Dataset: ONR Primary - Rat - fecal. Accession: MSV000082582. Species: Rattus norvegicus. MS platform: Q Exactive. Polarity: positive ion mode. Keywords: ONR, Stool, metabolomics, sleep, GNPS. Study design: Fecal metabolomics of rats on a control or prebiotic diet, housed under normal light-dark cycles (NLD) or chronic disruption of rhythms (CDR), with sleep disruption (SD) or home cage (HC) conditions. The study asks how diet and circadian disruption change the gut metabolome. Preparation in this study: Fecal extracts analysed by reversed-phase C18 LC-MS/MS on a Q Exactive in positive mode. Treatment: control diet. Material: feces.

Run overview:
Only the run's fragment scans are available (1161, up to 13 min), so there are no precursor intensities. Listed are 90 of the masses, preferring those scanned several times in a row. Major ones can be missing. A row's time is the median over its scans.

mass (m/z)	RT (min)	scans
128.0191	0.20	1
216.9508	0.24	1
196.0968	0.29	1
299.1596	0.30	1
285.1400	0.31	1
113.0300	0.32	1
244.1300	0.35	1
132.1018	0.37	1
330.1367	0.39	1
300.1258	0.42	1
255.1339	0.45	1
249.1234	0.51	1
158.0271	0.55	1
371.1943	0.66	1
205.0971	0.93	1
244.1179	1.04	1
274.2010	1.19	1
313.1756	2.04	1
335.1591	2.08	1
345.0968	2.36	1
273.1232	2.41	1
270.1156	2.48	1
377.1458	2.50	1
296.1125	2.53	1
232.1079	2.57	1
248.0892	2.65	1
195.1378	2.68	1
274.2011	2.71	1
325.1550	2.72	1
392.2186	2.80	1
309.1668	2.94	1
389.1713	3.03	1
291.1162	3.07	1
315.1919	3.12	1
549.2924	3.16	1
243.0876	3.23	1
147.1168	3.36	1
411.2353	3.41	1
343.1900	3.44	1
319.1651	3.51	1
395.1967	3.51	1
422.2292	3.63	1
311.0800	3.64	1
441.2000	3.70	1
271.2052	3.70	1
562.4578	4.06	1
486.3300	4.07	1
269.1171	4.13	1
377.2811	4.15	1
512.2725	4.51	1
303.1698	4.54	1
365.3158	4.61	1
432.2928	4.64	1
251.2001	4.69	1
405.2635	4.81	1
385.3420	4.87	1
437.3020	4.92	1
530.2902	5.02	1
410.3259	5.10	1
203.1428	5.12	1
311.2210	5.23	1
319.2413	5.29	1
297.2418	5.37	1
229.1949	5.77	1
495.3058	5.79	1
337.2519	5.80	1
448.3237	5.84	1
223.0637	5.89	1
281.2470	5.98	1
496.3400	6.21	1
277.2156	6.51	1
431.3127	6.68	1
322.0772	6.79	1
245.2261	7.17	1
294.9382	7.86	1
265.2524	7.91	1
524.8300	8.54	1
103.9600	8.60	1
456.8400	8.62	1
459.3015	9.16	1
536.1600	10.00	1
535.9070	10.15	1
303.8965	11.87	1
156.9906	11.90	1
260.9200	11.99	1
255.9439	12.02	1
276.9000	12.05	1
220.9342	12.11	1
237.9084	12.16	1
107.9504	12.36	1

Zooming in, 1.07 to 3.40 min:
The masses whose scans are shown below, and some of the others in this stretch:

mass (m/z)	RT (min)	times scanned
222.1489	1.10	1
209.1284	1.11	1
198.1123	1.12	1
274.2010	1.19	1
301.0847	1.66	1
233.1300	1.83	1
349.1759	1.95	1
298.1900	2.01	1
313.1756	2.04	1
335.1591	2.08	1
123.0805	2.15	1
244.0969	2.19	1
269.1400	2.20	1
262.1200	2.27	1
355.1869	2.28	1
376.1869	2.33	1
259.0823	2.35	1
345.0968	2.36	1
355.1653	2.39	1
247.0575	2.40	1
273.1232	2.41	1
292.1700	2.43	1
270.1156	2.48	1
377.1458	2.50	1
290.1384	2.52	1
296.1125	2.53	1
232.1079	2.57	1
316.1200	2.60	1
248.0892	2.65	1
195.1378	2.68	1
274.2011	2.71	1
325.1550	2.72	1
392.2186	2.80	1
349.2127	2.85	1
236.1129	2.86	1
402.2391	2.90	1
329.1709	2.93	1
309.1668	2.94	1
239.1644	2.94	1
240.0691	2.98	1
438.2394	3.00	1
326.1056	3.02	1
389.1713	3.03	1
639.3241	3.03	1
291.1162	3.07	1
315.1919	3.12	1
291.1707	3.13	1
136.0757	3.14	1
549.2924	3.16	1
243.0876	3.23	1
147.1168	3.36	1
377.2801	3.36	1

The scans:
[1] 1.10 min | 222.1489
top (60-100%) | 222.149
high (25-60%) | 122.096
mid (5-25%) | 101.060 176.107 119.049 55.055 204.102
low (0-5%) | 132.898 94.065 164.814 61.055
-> The ion is C13H20NO2+. Confidence 0.96.
Annotated peaks:
- 222.149 C13H20NO2+ (precursor)
- 176.107 C11H14NO+
- 122.096 C8H12N+
- 119.049 C8H7O+
- 101.060 C5H9O2+
- 94.065 C6H8N+
- 55.055 C4H7+

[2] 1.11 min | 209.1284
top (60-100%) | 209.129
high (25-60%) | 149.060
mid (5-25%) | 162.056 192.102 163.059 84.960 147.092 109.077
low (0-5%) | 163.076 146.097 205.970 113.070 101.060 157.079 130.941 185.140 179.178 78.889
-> The ion is C11H17N2O2+. Confidence 0.98.
Annotated peaks:
- 209.129 C11H17N2O2+ (precursor)
- 192.102 C11H14NO2+
- 163.076 C10H11O2+
- 149.060 C9H9O2+
- 147.092 C9H11N2+
- 146.097 C10H12N+
- 113.070 C5H9N2O+
- 109.077 C6H9N2+
- 101.060 C5H9O2+

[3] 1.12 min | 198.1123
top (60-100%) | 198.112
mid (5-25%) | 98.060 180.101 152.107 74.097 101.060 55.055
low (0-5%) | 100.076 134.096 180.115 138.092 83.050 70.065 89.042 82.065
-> The ion is C10H16NO3+. Confidence 1.00.
Annotated peaks:
- 198.112 C10H16NO3+ (precursor)
- 152.107 C9H14NO+
- 138.092 C8H12NO+
- 134.096 C9H12N+
- 101.060 C5H9O2+
- 100.076 C5H10NO+
- 98.060 C5H8NO+
- 83.050 C5H7O+
- 82.065 C5H8N+
- 74.097 C4H12N+
- 70.065 C4H8N+
- 55.055 C4H7+

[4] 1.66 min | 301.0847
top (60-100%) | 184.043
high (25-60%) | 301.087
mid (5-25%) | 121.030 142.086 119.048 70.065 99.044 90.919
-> Tentative composition C12H17N2O5S+. Confidence 0.79.
Annotated peaks:
- 301.087 C12H17N2O5S+ (precursor)
- 184.043 C8H10NO2S+
- 142.086 C7H12NO2+
- 99.044 C5H7O2+
- 70.065 C4H8N+

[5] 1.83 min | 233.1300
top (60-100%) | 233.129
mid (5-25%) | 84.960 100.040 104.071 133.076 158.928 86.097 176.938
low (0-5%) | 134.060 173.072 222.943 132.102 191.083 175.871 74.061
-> Losses from the precursor: C3H6 to 191.083. Fragments with one fitting formula: 133.076 C8H9N2+, 132.102 C6H14NO2+, 100.040 C4H6NO2+, 86.097 C5H12N+, 74.061 C3H8NO+. Possible markers: 86.097 (leucine or isoleucine immonium).

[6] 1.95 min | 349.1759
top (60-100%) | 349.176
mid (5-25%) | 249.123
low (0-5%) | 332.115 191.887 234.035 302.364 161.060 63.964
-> Candidate ion formulas, none certain: C18H25N2O5+, score 0.12.

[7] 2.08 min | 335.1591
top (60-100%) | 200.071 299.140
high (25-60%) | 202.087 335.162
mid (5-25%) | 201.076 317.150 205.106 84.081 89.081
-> Losses from the precursor: H2O to 317.150, 2 H2O to 299.140. Candidate ion formulas, none certain: C17H23N2O5+, score 0.85. Top candidate: [M+H]+ of C17H22N2O5. If C17H23N2O5+: assigned product ions: 317.150 C17H21N2O4+, 299.140 C17H19N2O3+, 205.106 C9H17O5+, 202.087 C12H12NO2+, 200.071 C12H10NO2+, 84.081 C5H10N+.

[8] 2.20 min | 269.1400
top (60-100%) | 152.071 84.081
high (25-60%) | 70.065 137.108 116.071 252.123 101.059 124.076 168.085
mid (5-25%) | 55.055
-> Fragments with one fitting formula: 137.108 C8H13N2+, 84.081 C5H10N+, 70.065 C4H8N+, 55.055 C4H7+. Possible markers: 84.081 (lysine or pipecolate immonium), 70.065 (proline immonium).

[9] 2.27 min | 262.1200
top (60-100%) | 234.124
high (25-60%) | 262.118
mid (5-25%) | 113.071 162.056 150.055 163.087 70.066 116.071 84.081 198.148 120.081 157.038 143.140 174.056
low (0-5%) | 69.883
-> Tentative composition C13H16N3O3+. Confidence 0.66.
Annotated peaks:
- 262.118 C13H16N3O3+ (precursor)
- 234.124 C12H16N3O2+
- 174.056 C10H8NO2+
- 163.087 C9H11N2O+
- 150.055 C8H8NO2+
- 120.081 C8H10N+
- 116.071 C5H10NO2+
- 113.071 C5H9N2O+
- 84.081 C5H10N+
- 70.066 C4H8N+

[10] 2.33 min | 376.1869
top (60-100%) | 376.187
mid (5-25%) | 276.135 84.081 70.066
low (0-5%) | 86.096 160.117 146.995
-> Tentative composition C19H26N3O5+. This ion alone may not settle the call. Confidence 0.61.
Annotated peaks:
- 376.187 C19H26N3O5+ (precursor)
- 276.135 C14H18N3O3+
- 86.096 C5H12N+
- 84.081 C5H10N+
- 70.066 C4H8N+

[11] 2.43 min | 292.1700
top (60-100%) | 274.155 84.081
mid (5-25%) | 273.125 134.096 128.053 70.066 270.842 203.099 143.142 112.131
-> Fragments with one fitting formula: 134.096 C9H12N+, 84.081 C5H10N+, 70.066 C4H8N+. Possible markers: 84.081 (lysine or pipecolate immonium), 70.066 (proline immonium).

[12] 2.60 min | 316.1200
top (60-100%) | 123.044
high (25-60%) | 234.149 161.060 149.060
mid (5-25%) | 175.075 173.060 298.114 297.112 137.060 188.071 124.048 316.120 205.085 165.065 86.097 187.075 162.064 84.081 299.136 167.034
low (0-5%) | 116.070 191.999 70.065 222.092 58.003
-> Fragments with one fitting formula: 123.044 C7H7O2+, 86.097 C5H12N+, 84.081 C5H10N+. Candidate ion formulas, none certain: C14H22NO5S+, score 0.17.

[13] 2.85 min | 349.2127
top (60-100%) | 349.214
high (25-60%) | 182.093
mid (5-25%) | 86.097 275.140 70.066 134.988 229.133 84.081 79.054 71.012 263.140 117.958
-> Fragments with one fitting formula: 86.097 C5H12N+, 84.081 C5H10N+, 79.054 C6H7+, 70.066 C4H8N+. Possible markers: 86.097 (leucine or isoleucine immonium), 84.081 (lysine or pipecolate immonium), 70.066 (proline immonium).

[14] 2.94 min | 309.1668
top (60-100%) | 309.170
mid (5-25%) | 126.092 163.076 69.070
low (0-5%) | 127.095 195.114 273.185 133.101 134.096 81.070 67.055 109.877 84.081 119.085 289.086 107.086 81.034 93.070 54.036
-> Fragments with one fitting formula: 134.096 C9H12N+, 133.101 C10H13+, 126.092 C7H12NO+, 119.085 C9H11+, 107.086 C8H11+, 93.070 C7H9+, 84.081 C5H10N+, 81.070 C6H9+, 81.034 C5H5O+, 69.070 C5H9+, 67.055 C5H7+.

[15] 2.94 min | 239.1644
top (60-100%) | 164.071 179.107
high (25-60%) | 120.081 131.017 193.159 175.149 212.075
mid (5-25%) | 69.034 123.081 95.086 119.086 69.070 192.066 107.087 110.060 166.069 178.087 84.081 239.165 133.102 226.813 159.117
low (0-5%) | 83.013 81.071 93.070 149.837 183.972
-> Losses from the precursor: CH2O2 to 193.159, CH2O2 + H2O to 175.149. Fragments with one fitting formula: 123.081 C8H11O+, 95.086 C7H11+, 69.070 C5H9+, 69.034 C4H5O+.

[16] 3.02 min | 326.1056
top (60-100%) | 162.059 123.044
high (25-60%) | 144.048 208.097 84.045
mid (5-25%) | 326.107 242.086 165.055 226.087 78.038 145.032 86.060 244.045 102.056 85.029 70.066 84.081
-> Candidate ion formulas, none certain: C15H20NO5S+, score 0.88. Top candidate: [M+H]+ of C15H19NO5S. If C15H20NO5S+: fragment formulas: 242.086 C11H16NO3S+, 226.087 C14H12NO2+, 208.097 C11H14NO3+, 165.055 C9H9O3+, 162.059 C6H12NO2S+, 145.032 C6H9O2S+, 144.048 C6H10NOS+, 123.044 C7H7O2+, 102.056 C4H8NO2+, 86.060 C4H8NO+, 85.029 C4H5O2+, 84.081 C5H10N+, 84.045 C4H6NO+, 78.038 C2H8NS+, 70.066 C4H8N+.

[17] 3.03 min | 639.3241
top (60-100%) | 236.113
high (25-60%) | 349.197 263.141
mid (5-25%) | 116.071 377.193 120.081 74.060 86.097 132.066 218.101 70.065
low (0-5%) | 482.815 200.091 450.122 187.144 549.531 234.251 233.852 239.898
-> Ion C30H47N4O11+, likely [M+H]+ of C30H46N4O11; structure open. Confidence 0.90. Class: Carboxylic acids and derivatives.
Chance of each structure for C30H46N4O11 [M+H]+:
- CCC(C)C(NC(=O)C(NCC(=O)C(O)C(O)C(O)CO)C(C)O)C(=O)NC(Cc1ccccc1)C(=O)N1CCCC1C(=O)O (in silico): 12%
- CC(C)CC(NC(=O)C(NCC(=O)C(O)C(O)C(O)CO)C(C)O)C(=O)NC(Cc1ccccc1)C(=O)N1CCCC1C(=O)O (in silico): 8%
- something else: 80%
Annotated peaks:
- 377.193 C16H29N2O8+
- 349.197 C15H29N2O7+
- 236.113 C9H18NO6+
- 200.091 C9H14NO4+
- 132.066 C5H10NO3+
- 120.081 C8H10N+
- 116.071 C5H10NO2+
- 86.097 C5H12N+
- 74.060 C3H8NO+
- 70.065 C4H8N+

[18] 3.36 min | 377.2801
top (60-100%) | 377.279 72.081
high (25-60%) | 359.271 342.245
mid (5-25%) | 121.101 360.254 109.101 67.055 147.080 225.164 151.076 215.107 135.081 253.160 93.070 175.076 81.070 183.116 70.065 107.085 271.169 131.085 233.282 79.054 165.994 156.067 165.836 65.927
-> Ion C22H37N2O3+, likely [M+H]+ of C22H36N2O3; structure open. Confidence 0.90.
Annotated peaks:
- 377.279 C22H37N2O3+ (precursor)
- 360.254 C22H34NO3+
- 359.271 C22H35N2O2+
- 342.245 C22H32NO2+
- 183.116 C14H15+
- 175.076 C11H11O2+
- 156.067 C7H10NO3+
- 151.076 C9H11O2+
- 147.080 C10H11O+
- 135.081 C9H11O+
- 131.085 C10H11+
- 121.101 C9H13+
- 109.101 C8H13+
- 107.085 C8H11+
- 93.070 C7H9+
- 81.070 C6H9+
- 79.054 C6H7+
- 72.081 C4H10N+
- 70.065 C4H8N+
- 67.055 C5H7+

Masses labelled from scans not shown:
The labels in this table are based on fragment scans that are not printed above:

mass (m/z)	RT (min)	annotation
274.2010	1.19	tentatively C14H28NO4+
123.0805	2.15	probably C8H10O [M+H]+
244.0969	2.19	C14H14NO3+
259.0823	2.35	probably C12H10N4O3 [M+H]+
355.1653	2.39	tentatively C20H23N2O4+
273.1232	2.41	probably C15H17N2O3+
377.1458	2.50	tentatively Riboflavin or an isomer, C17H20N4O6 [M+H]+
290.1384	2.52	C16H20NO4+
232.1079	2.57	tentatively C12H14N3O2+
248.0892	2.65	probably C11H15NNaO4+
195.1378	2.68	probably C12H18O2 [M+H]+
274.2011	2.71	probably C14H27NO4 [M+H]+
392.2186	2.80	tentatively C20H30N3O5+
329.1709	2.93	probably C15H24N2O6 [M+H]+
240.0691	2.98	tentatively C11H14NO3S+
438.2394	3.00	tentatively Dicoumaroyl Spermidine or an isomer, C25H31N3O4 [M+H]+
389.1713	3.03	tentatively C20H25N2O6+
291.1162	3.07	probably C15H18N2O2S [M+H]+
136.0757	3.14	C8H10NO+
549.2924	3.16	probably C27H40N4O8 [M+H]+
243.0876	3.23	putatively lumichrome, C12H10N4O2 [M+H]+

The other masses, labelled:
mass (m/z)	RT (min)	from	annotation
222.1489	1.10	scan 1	C13H20NO2+
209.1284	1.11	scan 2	C11H17N2O2+
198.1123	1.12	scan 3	C10H16NO3+
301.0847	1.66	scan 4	tentatively C12H17N2O5S+
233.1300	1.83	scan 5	no label
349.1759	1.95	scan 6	no label
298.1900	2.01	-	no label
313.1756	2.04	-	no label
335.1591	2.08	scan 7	no label
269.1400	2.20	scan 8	no label
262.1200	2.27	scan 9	tentatively C13H16N3O3+
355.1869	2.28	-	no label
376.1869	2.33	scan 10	tentatively C19H26N3O5+
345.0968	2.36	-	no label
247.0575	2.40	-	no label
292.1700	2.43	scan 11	no label
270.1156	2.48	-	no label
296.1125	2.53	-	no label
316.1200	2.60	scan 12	no label
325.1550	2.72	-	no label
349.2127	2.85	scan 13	no label
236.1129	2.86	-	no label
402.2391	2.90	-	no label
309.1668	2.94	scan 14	no label
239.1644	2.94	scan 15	no label
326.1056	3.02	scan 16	no label
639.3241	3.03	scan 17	probably C30H46N4O11 [M+H]+
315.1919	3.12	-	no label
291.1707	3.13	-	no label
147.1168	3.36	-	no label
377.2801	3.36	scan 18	probably C22H36N2O3 [M+H]+